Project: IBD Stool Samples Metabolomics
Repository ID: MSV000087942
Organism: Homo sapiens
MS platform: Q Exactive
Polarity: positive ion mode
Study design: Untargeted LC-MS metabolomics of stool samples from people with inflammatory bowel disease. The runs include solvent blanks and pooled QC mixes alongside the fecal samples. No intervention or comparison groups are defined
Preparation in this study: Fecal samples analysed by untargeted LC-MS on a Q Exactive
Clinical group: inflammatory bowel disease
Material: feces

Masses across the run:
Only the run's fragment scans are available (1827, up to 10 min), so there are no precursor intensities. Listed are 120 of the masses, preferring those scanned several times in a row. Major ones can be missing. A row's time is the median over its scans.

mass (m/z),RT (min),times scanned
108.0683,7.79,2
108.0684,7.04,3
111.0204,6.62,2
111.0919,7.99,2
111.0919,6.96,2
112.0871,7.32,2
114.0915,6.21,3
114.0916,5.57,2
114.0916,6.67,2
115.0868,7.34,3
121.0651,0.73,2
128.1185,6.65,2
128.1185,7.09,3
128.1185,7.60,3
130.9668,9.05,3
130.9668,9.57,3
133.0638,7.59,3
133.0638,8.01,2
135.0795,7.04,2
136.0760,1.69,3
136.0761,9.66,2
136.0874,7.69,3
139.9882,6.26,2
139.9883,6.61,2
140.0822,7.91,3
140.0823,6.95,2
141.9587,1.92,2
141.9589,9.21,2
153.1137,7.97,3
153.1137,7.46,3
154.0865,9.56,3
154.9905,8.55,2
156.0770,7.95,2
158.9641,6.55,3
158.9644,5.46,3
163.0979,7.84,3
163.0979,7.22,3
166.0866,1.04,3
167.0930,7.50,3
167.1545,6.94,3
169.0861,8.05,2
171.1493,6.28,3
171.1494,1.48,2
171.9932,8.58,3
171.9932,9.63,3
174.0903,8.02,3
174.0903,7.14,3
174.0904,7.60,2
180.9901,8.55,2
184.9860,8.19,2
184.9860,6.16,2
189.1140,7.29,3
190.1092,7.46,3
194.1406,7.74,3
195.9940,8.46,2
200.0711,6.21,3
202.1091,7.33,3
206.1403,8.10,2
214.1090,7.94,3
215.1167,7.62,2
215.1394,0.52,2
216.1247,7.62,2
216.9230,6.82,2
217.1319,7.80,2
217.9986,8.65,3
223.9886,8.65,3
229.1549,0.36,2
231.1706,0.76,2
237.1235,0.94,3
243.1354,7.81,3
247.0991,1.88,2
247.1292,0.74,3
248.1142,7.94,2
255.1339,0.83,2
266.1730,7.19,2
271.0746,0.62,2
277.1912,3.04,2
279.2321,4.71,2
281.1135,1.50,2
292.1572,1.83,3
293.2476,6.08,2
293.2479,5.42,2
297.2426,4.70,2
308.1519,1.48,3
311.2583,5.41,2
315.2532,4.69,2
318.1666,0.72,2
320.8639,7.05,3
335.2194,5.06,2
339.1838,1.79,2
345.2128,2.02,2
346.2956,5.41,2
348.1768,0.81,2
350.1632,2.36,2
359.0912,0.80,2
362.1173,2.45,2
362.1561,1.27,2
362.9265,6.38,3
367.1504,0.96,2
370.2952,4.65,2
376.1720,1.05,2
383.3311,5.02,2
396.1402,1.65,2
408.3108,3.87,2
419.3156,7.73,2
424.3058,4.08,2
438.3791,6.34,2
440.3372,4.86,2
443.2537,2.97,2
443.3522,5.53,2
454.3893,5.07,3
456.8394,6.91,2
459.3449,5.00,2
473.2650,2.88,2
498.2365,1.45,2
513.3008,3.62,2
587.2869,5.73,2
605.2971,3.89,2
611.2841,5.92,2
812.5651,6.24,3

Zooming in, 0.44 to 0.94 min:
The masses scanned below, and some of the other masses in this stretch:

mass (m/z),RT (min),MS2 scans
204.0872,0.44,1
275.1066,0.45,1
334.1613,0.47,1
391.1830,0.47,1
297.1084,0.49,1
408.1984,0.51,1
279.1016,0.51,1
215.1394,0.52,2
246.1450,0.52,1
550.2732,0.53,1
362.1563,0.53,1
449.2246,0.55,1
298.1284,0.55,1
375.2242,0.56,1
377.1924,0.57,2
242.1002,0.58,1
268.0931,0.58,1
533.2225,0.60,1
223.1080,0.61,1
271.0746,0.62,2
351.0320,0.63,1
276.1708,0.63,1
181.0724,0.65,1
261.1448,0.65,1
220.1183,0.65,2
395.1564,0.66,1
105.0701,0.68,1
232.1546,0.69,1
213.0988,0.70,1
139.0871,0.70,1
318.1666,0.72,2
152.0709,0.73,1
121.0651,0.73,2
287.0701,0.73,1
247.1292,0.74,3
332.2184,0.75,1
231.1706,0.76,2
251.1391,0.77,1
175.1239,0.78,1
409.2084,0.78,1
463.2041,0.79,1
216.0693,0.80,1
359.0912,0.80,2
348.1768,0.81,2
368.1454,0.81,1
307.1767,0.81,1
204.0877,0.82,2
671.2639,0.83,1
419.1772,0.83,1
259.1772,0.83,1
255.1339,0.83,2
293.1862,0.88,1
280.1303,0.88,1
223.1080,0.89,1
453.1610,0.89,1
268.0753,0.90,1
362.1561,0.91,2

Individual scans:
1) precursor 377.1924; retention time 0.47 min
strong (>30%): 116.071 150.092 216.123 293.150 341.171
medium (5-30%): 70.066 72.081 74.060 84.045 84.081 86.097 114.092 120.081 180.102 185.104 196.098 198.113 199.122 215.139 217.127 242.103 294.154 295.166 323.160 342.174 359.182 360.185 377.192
C16H29N2O8+; most likely C16H28N2O8 as [M+H]+. No structure assigned.
Possible structures for C16H28N2O8 [M+H]+ (probability):
- 0.09 CC(C)C(NCC(=O)C(O)C(O)C(O)CO)C(=O)N1CCCC1C(=O)O (in silico)
- 0.05 CC(C)C(NCC1(O)OC(CO)C(O)C1O)C(=O)N1CCCC1C(=O)O (in silico)
- 0.86 not listed
Peaks:
- 70.066 = C4H8N+
- 72.081 = C4H10N+
- 74.060 = C3H8NO+
- 84.045 = C4H6NO+
- 84.081 = C5H10N+
- 86.097 = C5H12N+
- 114.092 = C6H12NO+
- 116.071 = C5H10NO2+
- 120.081 = C8H10N+
- 150.092 = C9H12NO+
- 180.102 = C10H14NO2+
- 196.098 = C10H14NO3+
- 198.113 = C10H16NO3+
- 215.139 = C10H19N2O3+
- 216.123 = C10H18NO4+
- 242.103 = C11H16NO5+
- 293.150 = C15H21N2O4+
- 295.166 = C15H23N2O4+
- 323.160 = C16H23N2O5+ (loss of 3 H2O)
- 341.171 = C16H25N2O6+ (loss of 2 H2O)
- 359.182 = C16H27N2O7+ (loss of H2O)
- 377.192 = precursor

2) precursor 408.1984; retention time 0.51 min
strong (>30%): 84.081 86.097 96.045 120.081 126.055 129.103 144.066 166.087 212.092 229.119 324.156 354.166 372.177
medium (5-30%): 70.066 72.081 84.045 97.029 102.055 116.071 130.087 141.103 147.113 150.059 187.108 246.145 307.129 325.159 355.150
C16H30N3O9+; most likely C16H29N3O9 as [M+H]+. No structure assigned.
Peaks:
- 70.066 = C4H8N+
- 72.081 = C4H10N+
- 84.045 = C4H6NO+
- 84.081 = C5H10N+
- 86.097 = C5H12N+
- 96.045 = C5H6NO+
- 97.029 = C5H5O2+
- 102.055 = C4H8NO2+
- 116.071 = C5H10NO2+
- 120.081 = C8H10N+
- 126.055 = C6H8NO2+
- 129.103 = C6H13N2O+
- 130.087 = C6H12NO2+
- 141.103 = C7H13N2O+
- 144.066 = C6H10NO3+
- 147.113 = C6H15N2O2+
- 166.087 = C9H12NO2+
- 187.108 = C8H15N2O3+
- 212.092 = C10H14NO4+
- 229.119 = C10H17N2O4+
- 246.145 = C10H20N3O4+
- 307.129 = C15H19N2O5+
- 324.156 = C15H22N3O5+
- 354.166 = C16H24N3O6+ (loss of 3 H2O)
- 355.150 = C16H23N2O7+ (loss of 2 H2O + NH3)
- 372.177 = C16H26N3O7+ (loss of 2 H2O)

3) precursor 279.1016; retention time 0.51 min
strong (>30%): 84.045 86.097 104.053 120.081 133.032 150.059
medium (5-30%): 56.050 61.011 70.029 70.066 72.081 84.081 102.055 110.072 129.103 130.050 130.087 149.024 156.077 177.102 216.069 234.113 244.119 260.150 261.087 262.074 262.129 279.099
C10H18N2O5S, seen as [M+H]+; assigned to gamma-Glutamylmethionine, CSCCC(NC(=O)CCC(N)C(=O)O)C(=O)O. Likely class: Carboxylic acids and derivatives.
Possible structures for C10H18N2O5S [M+H]+ (probability):
- 0.92 gamma-Glutamylmethionine, CSCCC(NC(=O)CCC(N)C(=O)O)C(=O)O
- 0.08 not listed
Peaks:
- 56.050 = C3H6N+
- 61.011 = C2H5S+
- 70.029 = C3H4NO+
- 70.066 = C4H8N+
- 72.081 = C4H10N+
- 84.045 = C4H6NO+
- 84.081 = C5H10N+
- 86.097 = C5H12N+
- 102.055 = C4H8NO2+
- 104.053 = C4H10NS+
- 120.081 = C8H10N+
- 129.103 = C6H13N2O+
- 130.050 = C5H8NO3+
- 130.087 = C6H12NO2+
- 133.032 = C5H9O2S+
- 149.024 = C8H5O3+
- 150.059 = C5H12NO2S+
- 177.102 = C10H13N2O+
- 216.069 = C9H14NO3S+ (loss of CH5NO2)
- 262.074 = C10H16NO5S+ (loss of NH3)
- 279.099 = precursor

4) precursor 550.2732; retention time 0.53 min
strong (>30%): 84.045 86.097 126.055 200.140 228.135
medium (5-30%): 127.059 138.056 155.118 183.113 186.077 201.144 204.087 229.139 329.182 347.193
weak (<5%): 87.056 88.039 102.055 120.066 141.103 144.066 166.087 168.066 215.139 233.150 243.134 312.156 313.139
C22H40N5O11+; most likely C22H39N5O11 as [M+H]+. No structure assigned.
Possible structures for C22H39N5O11 [M+H]+ (probability):
- 0.08 CCC(C)C(NC(=O)C(N)CC(=O)NC1OC(CO)C(O)C(O)C1NC(C)=O)C(=O)NC(C(=O)O)C(C)O (in silico)
- 0.03 CCC(C)C(NC(=O)C(N)CC(N)=O)C(=O)NC(C(=O)O)C(C)OC1OC(CO)C(O)C(O)C1NC(C)=O (in silico)
- 0.89 not listed
Peaks:
- 84.045 = C4H6NO+
- 86.097 = C5H12N+
- 87.056 = C3H7N2O+
- 88.039 = C3H6NO2+
- 102.055 = C4H8NO2+
- 120.066 = C4H10NO3+
- 126.055 = C6H8NO2+
- 138.056 = C7H8NO2+
- 141.103 = C7H13N2O+
- 144.066 = C6H10NO3+
- 155.118 = C8H15N2O+
- 166.087 = C9H12NO2+
- 168.066 = C8H10NO3+
- 183.113 = C9H15N2O2+
- 186.077 = C8H12NO4+
- 200.140 = C9H18N3O2+
- 204.087 = C8H14NO5+
- 215.139 = C10H19N2O3+
- 228.135 = C10H18N3O3+
- 313.139 = C14H21N2O6+
- 347.193 = C14H27N4O6+

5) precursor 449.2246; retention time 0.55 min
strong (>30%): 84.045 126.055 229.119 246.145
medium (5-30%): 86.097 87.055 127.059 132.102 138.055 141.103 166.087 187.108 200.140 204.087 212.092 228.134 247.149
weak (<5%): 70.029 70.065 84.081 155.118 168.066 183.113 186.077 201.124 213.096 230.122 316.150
C18H33N4O9+; most likely C18H32N4O9 as [M+H]+. No structure assigned.
Possible structures for C18H32N4O9 [M+H]+ (probability):
- 0.10 CC(=O)NC1C(NC(=O)CC(N)C(=O)NC(CC(C)C)C(=O)O)OC(CO)C(O)C1O (in silico)
- 0.03 CCC(C)C(NC(=O)C(N)CC(=O)NC1OC(CO)C(O)C(O)C1NC(C)=O)C(=O)O (in silico)
- 0.87 not listed
Peaks:
- 84.045 = C4H6NO+
- 86.097 = C5H12N+
- 87.055 = C3H7N2O+
- 126.055 = C6H8NO2+
- 132.102 = C6H14NO2+
- 138.055 = C7H8NO2+
- 141.103 = C7H13N2O+
- 166.087 = C9H12NO2+
- 186.077 = C8H12NO4+
- 187.108 = C8H15N2O3+
- 200.140 = C9H18N3O2+
- 204.087 = C8H14NO5+
- 212.092 = C10H14NO4+
- 228.134 = C10H18N3O3+
- 229.119 = C10H17N2O4+
- 246.145 = C10H20N3O4+

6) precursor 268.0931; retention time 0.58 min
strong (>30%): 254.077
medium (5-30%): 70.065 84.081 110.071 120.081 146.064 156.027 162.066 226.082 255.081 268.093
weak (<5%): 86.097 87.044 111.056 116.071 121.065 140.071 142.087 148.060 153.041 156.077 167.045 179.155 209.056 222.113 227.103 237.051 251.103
Tentative formulas, best first: C11H14N3O5+ 0.35. Precursor loses C2H2O to 226.082. Fragments with one fitting formula: 120.081 C8H10N+, 110.071 C5H8N3+, 84.081 C5H10N+, 70.065 C4H8N+.

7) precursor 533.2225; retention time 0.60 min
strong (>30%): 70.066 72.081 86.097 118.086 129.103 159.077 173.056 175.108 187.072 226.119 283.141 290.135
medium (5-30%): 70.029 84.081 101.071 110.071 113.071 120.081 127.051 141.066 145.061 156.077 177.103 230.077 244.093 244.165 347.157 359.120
Fragments with one fitting formula: 173.056 C6H9N2O4+, 159.077 C6H11N2O3+, 156.077 C6H10N3O2+, 145.061 C5H9N2O3+, 141.066 C6H9N2O2+, 129.103 C6H13N2O+, 127.051 C5H7N2O2+, 120.081 C8H10N+, 118.086 C5H12NO2+, 113.071 C5H9N2O+, 110.071 C5H8N3+, 101.071 C4H9N2O+, 86.097 C5H12N+, 84.081 C5H10N+, 72.081 C4H10N+, 70.066 C4H8N+, 70.029 C3H4NO+. Often a marker: 110.071 (histidine immonium), 86.097 (leucine or isoleucine immonium), 84.081 (lysine or pipecolate immonium); isomers are possible.

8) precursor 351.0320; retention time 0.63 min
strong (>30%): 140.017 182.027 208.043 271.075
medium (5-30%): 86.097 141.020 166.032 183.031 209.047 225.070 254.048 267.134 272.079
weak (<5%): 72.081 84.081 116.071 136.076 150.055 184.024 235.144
C11H15N2O7S2+; most likely C11H14N2O7S2 as [M+H]+. No structure assigned.
Possible structures for C11H14N2O7S2 [M+H]+ (probability):
- 0.20 CC(=O)Nc1ccc(OS(=O)(=O)O)c(SCC(N)C(=O)O)c1 (in silico)
- 0.80 not listed
Peaks:
- 86.097 = C5H12N+
- 136.076 = C8H10NO+
- 140.017 = C6H6NOS+
- 166.032 = C8H8NOS+
- 182.027 = C8H8NO2S+
- 208.043 = C10H10NO2S+
- 225.070 = C10H13N2O2S+
- 254.048 = C11H12NO4S+ (loss of H3NO3S)
- 271.075 = C11H15N2O4S+ (loss of SO3)

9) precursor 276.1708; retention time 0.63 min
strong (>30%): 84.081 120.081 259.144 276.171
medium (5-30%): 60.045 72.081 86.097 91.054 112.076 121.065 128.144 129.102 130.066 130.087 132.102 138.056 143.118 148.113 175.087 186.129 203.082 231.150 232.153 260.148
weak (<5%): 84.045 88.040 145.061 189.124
The ion is C15H22N3O2+.
Possible structures for C15H21N3O2 [M+H]+ (probability):
- 0.41 3-(4-aminobutyl)-6-benzylpiperazine-2,5-dione, NCCCCC1NC(=O)C(Cc2ccccc2)NC1=O
- 0.59 not listed
Peaks:
- 60.045 = C2H6NO+
- 72.081 = C4H10N+
- 84.045 = C4H6NO+
- 84.081 = C5H10N+
- 86.097 = C5H12N+
- 88.040 = C3H6NO2+
- 91.054 = C7H7+
- 112.076 = C6H10NO+
- 120.081 = C8H10N+
- 121.065 = C8H9O+
- 128.144 = C8H18N+
- 129.102 = C6H13N2O+
- 130.066 = C9H8N+
- 130.087 = C6H12NO2+
- 132.102 = C6H14NO2+
- 138.056 = C7H8NO2+
- 143.118 = C7H15N2O+
- 148.113 = C10H14N+
- 175.087 = C10H11N2O+
- 186.129 = C13H16N+ (loss of C2H6N2O2)
- 203.082 = C11H11N2O2+ (loss of C4H11N)
- 231.150 = C14H19N2O+ (loss of CH3NO)
- 259.144 = C15H19N2O2+ (loss of NH3)
- 276.171 = precursor

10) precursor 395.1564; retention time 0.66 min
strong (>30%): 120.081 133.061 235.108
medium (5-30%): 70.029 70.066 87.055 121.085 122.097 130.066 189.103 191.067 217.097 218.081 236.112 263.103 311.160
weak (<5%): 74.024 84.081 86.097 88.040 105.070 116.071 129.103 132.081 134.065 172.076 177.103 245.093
Tentatively Asp-Phe-Asn, NC(=O)CC(NC(=O)C(Cc1ccccc1)NC(=O)C(N)CC(=O)O)C(=O)O or a related isomer (C17H22N4O7, [M+H]+).
Peaks:
- 70.029 = C3H4NO+
- 70.066 = C4H8N+
- 74.024 = C2H4NO2+
- 84.081 = C5H10N+
- 86.097 = C5H12N+
- 87.055 = C3H7N2O+
- 120.081 = C8H10N+
- 122.097 = C8H12N+
- 130.066 = C9H8N+
- 133.061 = C4H9N2O3+
- 177.103 = C10H13N2O+
- 189.103 = C11H13N2O+
- 191.067 = C6H11N2O5+
- 217.097 = C12H13N2O2+
- 218.081 = C12H12NO3+
- 235.108 = C12H15N2O3+
- 263.103 = C13H15N2O4+
- 311.160 = C15H23N2O5+ (loss of C2N2O2)

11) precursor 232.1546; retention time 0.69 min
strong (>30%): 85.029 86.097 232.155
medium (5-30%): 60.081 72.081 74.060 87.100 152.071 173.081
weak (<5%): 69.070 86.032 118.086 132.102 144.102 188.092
Fragments are those of a acylcarnitine. Mass fits CAR 4:0, C11H21NO4, as [M+H]+.
Peaks:
- 60.081 = C3H10N+
- 72.081 = C4H10N+
- 74.060 = C3H8NO+
- 85.029 = C4H5O2+
- 86.097 = C5H12N+
- 152.071 = C8H10NO2+
- 173.081 = C8H13O4+ (loss of C3H9N)
- 232.155 = precursor

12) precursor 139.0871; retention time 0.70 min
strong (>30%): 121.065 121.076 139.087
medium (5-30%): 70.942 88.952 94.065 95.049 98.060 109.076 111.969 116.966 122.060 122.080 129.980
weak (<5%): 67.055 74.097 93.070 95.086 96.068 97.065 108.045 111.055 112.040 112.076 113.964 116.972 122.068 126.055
C7H11N2O+; most likely C7H10N2O as [M+H]+. No structure assigned.
Peaks:
- 94.065 = C6H8N+ (loss of CH3NO)
- 95.049 = C6H7O+ (loss of CH4N2)
- 97.065 = C6H9O+ (loss of CH2N2)
- 98.060 = C5H8NO+ (loss of C2H3N)
- 108.045 = C6H6NO+ (loss of CH5N)
- 109.076 = C6H9N2+ (loss of CH2O)
- 112.076 = C6H10NO+ (loss of HCN)
- 121.076 = C7H9N2+ (loss of H2O)
- 122.060 = C7H8NO+ (loss of NH3)
- 139.087 = precursor

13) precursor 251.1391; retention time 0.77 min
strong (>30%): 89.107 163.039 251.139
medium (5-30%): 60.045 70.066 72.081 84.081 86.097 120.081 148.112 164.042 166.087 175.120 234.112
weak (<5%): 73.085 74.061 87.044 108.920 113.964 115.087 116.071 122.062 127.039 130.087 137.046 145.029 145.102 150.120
C13H18N2O3, seen as [M+H]+; assigned to Caffeoyl putrescin, NCCCCNC(=O)C=Cc1ccc(O)c(O)c1.
Possible structures for C13H18N2O3 [M+H]+ (probability):
- 0.93 Caffeoyl putrescin, NCCCCNC(=O)C=Cc1ccc(O)c(O)c1
- 0.07 not listed
Peaks:
- 60.045 = C2H6NO+
- 70.066 = C4H8N+
- 72.081 = C4H10N+
- 74.061 = C3H8NO+
- 84.081 = C5H10N+
- 86.097 = C5H12N+
- 89.107 = C4H13N2+
- 120.081 = C8H10N+
- 145.102 = C11H13+
- 148.112 = C10H14N+
- 163.039 = C9H7O3+ caffeoyl acylium
- 166.087 = C9H12NO2+ (loss of C4H7NO)
- 234.112 = C13H16NO3+ (loss of NH3)
- 251.139 = precursor

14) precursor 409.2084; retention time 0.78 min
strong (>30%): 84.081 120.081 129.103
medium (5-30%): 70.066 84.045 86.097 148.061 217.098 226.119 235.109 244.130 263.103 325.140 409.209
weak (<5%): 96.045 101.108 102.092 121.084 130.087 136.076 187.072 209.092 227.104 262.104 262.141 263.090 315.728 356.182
C19H29N4O6+; most likely C19H28N4O6 as [M+H]+. No structure assigned.
Possible structures for C19H28N4O6 [M+H]+ (probability):
- 0.49 Lys-Asp-Phe, NCCCCC(N)C(=O)NC(CC(=O)O)C(=O)NC(Cc1ccccc1)C(=O)O
- 0.51 not listed
Peaks:
- 70.066 = C4H8N+
- 84.045 = C4H6NO+
- 84.081 = C5H10N+
- 86.097 = C5H12N+
- 101.108 = C5H13N2+
- 102.092 = C5H12NO+
- 120.081 = C8H10N+
- 129.103 = C6H13N2O+
- 148.061 = C5H10NO4+
- 209.092 = C10H13N2O3+
- 217.098 = C12H13N2O2+
- 226.119 = C10H16N3O3+
- 235.109 = C12H15N2O3+
- 244.130 = C10H18N3O4+
- 263.103 = C13H15N2O4+
- 325.140 = C15H21N2O6+ (loss of C4H8N2)
- 409.209 = precursor

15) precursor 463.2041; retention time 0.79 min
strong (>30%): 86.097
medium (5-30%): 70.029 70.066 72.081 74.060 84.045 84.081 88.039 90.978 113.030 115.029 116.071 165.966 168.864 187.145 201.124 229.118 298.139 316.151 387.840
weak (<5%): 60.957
C18H31N4O10+; most likely C18H30N4O10 as [M+H]+. No structure assigned.
Peaks:
- 70.029 = C3H4NO+
- 70.066 = C4H8N+
- 72.081 = C4H10N+
- 74.060 = C3H8NO+
- 84.045 = C4H6NO+
- 84.081 = C5H10N+
- 86.097 = C5H12N+
- 88.039 = C3H6NO2+
- 116.071 = C5H10NO2+
- 187.145 = C9H19N2O2+
- 201.124 = C9H17N2O3+
- 229.118 = C10H17N2O4+
- 298.139 = C13H20N3O5+
- 316.151 = C13H22N3O6+

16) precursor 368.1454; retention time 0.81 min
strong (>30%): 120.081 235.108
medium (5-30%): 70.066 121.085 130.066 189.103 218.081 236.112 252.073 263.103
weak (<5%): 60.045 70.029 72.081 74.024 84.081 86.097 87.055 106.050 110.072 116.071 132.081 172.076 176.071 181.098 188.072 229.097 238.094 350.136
Tentatively Asp-Phe-Ser, NC(CC(=O)O)C(=O)NC(Cc1ccccc1)C(=O)NC(CO)C(=O)O or a related isomer (C16H21N3O7, [M+H]+).
Possible structures for C16H21N3O7 [M+H]+ (probability):
- 0.24 Asp-Phe-Ser, NC(CC(=O)O)C(=O)NC(Cc1ccccc1)C(=O)NC(CO)C(=O)O
- 0.05 NC(CC(=O)NC(Cc1ccccc1)C(=O)NC(CO)C(=O)O)C(=O)O (in silico)
- 0.71 not listed
Peaks:
- 70.066 = C4H8N+
- 106.050 = C3H8NO3+
- 116.071 = C5H10NO2+
- 120.081 = C8H10N+
- 130.066 = C9H8N+
- 189.103 = C11H13N2O+
- 218.081 = C12H12NO3+
- 235.108 = C12H15N2O3+
- 263.103 = C13H15N2O4+

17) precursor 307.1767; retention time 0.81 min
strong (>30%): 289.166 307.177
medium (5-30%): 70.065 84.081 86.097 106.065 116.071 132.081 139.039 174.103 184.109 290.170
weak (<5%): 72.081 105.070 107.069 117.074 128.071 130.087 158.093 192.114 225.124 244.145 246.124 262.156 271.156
Tentative composition C15H23N4O3+.
Peaks:
- 70.065 = C4H8N+
- 84.081 = C5H10N+
- 86.097 = C5H12N+
- 106.065 = C7H8N+
- 116.071 = C5H10NO2+
- 132.081 = C9H10N+
- 139.039 = C7H7O3+
- 158.093 = C6H12N3O2+
- 174.103 = C10H12N3+
- 184.109 = C8H14N3O2+
- 225.124 = C11H17N2O3+ (loss of C4H6N2)
- 244.145 = C14H18N3O+ (loss of CH5NO2)
- 262.156 = C14H20N3O2+ (loss of CH3NO)
- 289.166 = C15H21N4O2+ (loss of H2O)
- 307.177 = precursor

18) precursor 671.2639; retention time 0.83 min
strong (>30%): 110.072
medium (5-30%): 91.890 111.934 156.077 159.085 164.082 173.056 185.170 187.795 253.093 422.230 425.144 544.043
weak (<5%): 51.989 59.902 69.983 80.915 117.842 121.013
Fragments with one fitting formula: 173.056 C6H9N2O4+, 156.077 C6H10N3O2+, 110.072 C5H8N3+. Often a marker: 110.072 (histidine immonium); isomers are possible.

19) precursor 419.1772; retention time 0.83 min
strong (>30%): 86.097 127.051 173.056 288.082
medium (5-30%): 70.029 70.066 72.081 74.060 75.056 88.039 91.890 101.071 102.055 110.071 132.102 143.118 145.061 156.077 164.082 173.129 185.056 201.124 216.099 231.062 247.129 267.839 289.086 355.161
C16H27N4O9+; most likely C16H26N4O9 as [M+H]+. No structure assigned.
Possible structures for C16H26N4O9 [M+H]+ (probability):
- 0.07 CC(C)CC(NC(=O)C(CC(=O)O)NC(=O)C(CC(=O)O)NC(=O)CN)C(=O)O (in silico)
- 0.05 CCC(C)C(NC(=O)C(CC(=O)O)NC(=O)C(CC(=O)O)NC(=O)CN)C(=O)O (in silico)
- 0.88 not listed
Peaks:
- 70.029 = C3H4NO+
- 70.066 = C4H8N+
- 72.081 = C4H10N+
- 74.060 = C3H8NO+
- 75.056 = C2H7N2O+
- 86.097 = C5H12N+
- 88.039 = C3H6NO2+
- 101.071 = C4H9N2O+
- 102.055 = C4H8NO2+
- 110.071 = C5H8N3+
- 127.051 = C5H7N2O2+
- 132.102 = C6H14NO2+
- 143.118 = C7H15N2O+
- 145.061 = C5H9N2O3+
- 156.077 = C6H10N3O2+
- 164.082 = C8H10N3O+
- 173.056 = C6H9N2O4+
- 173.129 = C8H17N2O2+
- 185.056 = C7H9N2O4+
- 201.124 = C9H17N2O3+
- 216.099 = C8H14N3O4+
- 231.062 = C8H11N2O6+
- 247.129 = C10H19N2O5+
- 288.082 = C10H14N3O7+
- 355.161 = C15H23N4O6+ (loss of CH2O2 + H2O)

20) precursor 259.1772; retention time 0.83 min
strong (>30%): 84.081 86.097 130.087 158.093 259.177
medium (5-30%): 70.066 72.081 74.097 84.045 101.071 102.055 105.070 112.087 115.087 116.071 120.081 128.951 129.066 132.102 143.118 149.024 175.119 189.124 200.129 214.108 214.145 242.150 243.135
C11H23N4O3+; most likely C11H22N4O3 as [M+H]+. No structure assigned.
Possible structures for C11H22N4O3 [M+H]+ (probability):
- 0.07 Arg-C5:0, CCCCC(=O)NC(CCCNC(=N)N)C(=O)O (in silico)
- 0.03 CC(C)CC(=O)NC(CCCNC(=N)N)C(=O)O (in silico)
- 0.90 not listed
Peaks:
- 70.066 = C4H8N+
- 72.081 = C4H10N+
- 74.097 = C4H12N+
- 84.045 = C4H6NO+
- 84.081 = C5H10N+
- 86.097 = C5H12N+
- 101.071 = C4H9N2O+
- 102.055 = C4H8NO2+
- 105.070 = C8H9+
- 112.087 = C5H10N3+
- 115.087 = C5H11N2O+
- 116.071 = C5H10NO2+
- 120.081 = C8H10N+
- 129.066 = C5H9N2O2+
- 130.087 = C6H12NO2+
- 132.102 = C6H14NO2+
- 143.118 = C7H15N2O+
- 158.093 = C6H12N3O2+
- 175.119 = C6H15N4O2+ (loss of C5H8O)
- 189.124 = C8H17N2O3+ (loss of C3H6N2)
- 200.129 = C10H18NO3+ (loss of CH5N3)
- 242.150 = C11H20N3O3+ (loss of NH3)
- 259.177 = precursor

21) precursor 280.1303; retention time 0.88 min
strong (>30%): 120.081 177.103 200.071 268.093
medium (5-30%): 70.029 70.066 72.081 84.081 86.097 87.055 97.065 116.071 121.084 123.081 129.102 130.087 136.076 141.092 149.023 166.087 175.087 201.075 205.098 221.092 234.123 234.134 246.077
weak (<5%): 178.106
Likely asparaginyl-phenylalanine, NC(=O)CC(N)C(=O)NC(Cc1ccccc1)C(=O)O or a close isomer (C13H17N3O4, [M+H]+).
Peaks:
- 70.029 = C3H4NO+
- 70.066 = C4H8N+
- 72.081 = C4H10N+
- 84.081 = C5H10N+
- 86.097 = C5H12N+
- 87.055 = C3H7N2O+
- 97.065 = C6H9O+
- 116.071 = C5H10NO2+
- 120.081 = C8H10N+
- 123.081 = C8H11O+
- 129.102 = C6H13N2O+
- 130.087 = C6H12NO2+
- 136.076 = C8H10NO+
- 141.092 = C8H13O2+
- 149.023 = C8H5O3+
- 166.087 = C9H12NO2+
- 175.087 = C10H11N2O+
- 177.103 = C10H13N2O+
- 200.071 = C12H10NO2+
- 205.098 = C11H13N2O2+ (loss of C2H5NO2)
- 221.092 = C11H13N2O3+ (loss of C2H5NO)
- 234.123 = C12H16N3O2+ (loss of CH2O2)

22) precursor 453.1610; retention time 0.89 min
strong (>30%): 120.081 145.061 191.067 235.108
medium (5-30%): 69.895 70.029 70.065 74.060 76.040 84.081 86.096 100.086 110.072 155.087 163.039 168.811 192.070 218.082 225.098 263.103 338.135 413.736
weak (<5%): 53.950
Fragments with one fitting formula: 145.061 C5H9N2O3+, 120.081 C8H10N+, 110.072 C5H8N3+, 86.096 C5H12N+, 84.081 C5H10N+, 76.040 C2H6NO2+, 74.060 C3H8NO+, 70.065 C4H8N+, 70.029 C3H4NO+. Often a marker: 120.081 (phenylalanine immonium), 70.065 (proline immonium); isomers are possible.

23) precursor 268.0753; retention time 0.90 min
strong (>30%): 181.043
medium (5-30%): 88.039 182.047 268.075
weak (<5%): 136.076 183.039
[M+H]+ of C11H13N3O3S, probably COc1ccc2nc(SCC(N)C(=O)O)[nH]c2c1.
Possible structures for C11H13N3O3S [M+H]+ (probability):
- 0.71 COc1ccc2nc(SCC(N)C(=O)O)[nH]c2c1
- 0.29 not listed
Peaks:
- 88.039 = C3H6NO2+
- 181.043 = C8H9N2OS+ (loss of C3H5NO2)
- 268.075 = precursor

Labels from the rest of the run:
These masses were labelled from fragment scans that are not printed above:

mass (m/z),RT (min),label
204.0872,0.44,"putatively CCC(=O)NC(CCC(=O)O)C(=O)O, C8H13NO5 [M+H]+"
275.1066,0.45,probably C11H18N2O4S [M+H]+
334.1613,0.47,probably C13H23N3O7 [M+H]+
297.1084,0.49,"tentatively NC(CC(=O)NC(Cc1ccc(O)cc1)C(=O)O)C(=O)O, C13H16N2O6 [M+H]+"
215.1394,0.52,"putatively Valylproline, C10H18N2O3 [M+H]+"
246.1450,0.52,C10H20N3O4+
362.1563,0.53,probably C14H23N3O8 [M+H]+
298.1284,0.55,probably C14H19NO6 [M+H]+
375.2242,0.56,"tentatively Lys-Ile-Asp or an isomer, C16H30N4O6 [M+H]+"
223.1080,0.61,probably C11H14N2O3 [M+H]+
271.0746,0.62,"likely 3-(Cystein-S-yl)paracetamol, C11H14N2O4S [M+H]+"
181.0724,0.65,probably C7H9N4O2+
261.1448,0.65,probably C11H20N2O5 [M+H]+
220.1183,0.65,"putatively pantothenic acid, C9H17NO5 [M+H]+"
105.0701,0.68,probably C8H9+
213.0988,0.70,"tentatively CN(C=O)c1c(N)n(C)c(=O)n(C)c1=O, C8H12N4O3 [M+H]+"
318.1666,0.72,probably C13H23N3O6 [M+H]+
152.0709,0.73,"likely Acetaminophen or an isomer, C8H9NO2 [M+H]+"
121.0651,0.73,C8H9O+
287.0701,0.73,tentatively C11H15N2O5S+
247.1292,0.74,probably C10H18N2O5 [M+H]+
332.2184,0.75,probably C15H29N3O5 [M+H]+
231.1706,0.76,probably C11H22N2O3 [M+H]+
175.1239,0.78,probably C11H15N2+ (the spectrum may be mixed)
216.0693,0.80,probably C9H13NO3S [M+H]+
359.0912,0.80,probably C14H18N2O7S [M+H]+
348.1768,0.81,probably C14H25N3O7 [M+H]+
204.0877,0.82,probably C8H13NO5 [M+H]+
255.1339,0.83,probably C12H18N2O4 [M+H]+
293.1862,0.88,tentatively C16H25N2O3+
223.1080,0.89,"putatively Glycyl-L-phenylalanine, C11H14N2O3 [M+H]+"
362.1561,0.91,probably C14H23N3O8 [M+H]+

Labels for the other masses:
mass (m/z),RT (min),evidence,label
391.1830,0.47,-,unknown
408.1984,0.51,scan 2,probably C16H29N3O9 [M+H]+
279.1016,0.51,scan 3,"gamma-Glutamylmethionine, C10H18N2O5S [M+H]+"
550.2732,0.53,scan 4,probably C22H39N5O11 [M+H]+
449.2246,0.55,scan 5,probably C18H32N4O9 [M+H]+
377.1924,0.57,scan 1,probably C16H28N2O8 [M+H]+
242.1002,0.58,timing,probably [M+Na]+ of the molecule that gives 220.1183 (putatively pantothenic acid)
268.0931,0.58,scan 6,unknown
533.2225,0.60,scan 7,unknown
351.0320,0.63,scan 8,probably C11H14N2O7S2 [M+H]+
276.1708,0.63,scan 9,C15H22N3O2+
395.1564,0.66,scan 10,"tentatively Asp-Phe-Asn or an isomer, C17H22N4O7 [M+H]+"
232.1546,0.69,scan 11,"CAR 4:0, C11H21NO4 [M+H]+"
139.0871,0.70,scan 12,probably C7H10N2O [M+H]+
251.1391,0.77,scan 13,"Caffeoyl putrescin, C13H18N2O3 [M+H]+"
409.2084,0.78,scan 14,probably C19H28N4O6 [M+H]+
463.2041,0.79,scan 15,probably C18H30N4O10 [M+H]+
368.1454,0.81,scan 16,"tentatively Asp-Phe-Ser or an isomer, C16H21N3O7 [M+H]+"
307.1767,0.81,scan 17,tentatively C15H23N4O3+
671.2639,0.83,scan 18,unknown
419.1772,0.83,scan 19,probably C16H26N4O9 [M+H]+
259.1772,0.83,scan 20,probably C11H22N4O3 [M+H]+
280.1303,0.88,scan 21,"likely asparaginyl-phenylalanine or an isomer, C13H17N3O4 [M+H]+"
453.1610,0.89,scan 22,unknown
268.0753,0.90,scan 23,"likely COc1ccc2nc(SCC(N)C(=O)O)[nH]c2c1, C11H13N3O3S [M+H]+"

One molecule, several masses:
- At 0.65 min, 2 masses probably come from one molecule, putatively pantothenic acid (C9H17NO5): 220.1183 [M+H]+ and 242.1002 [M+Na]+.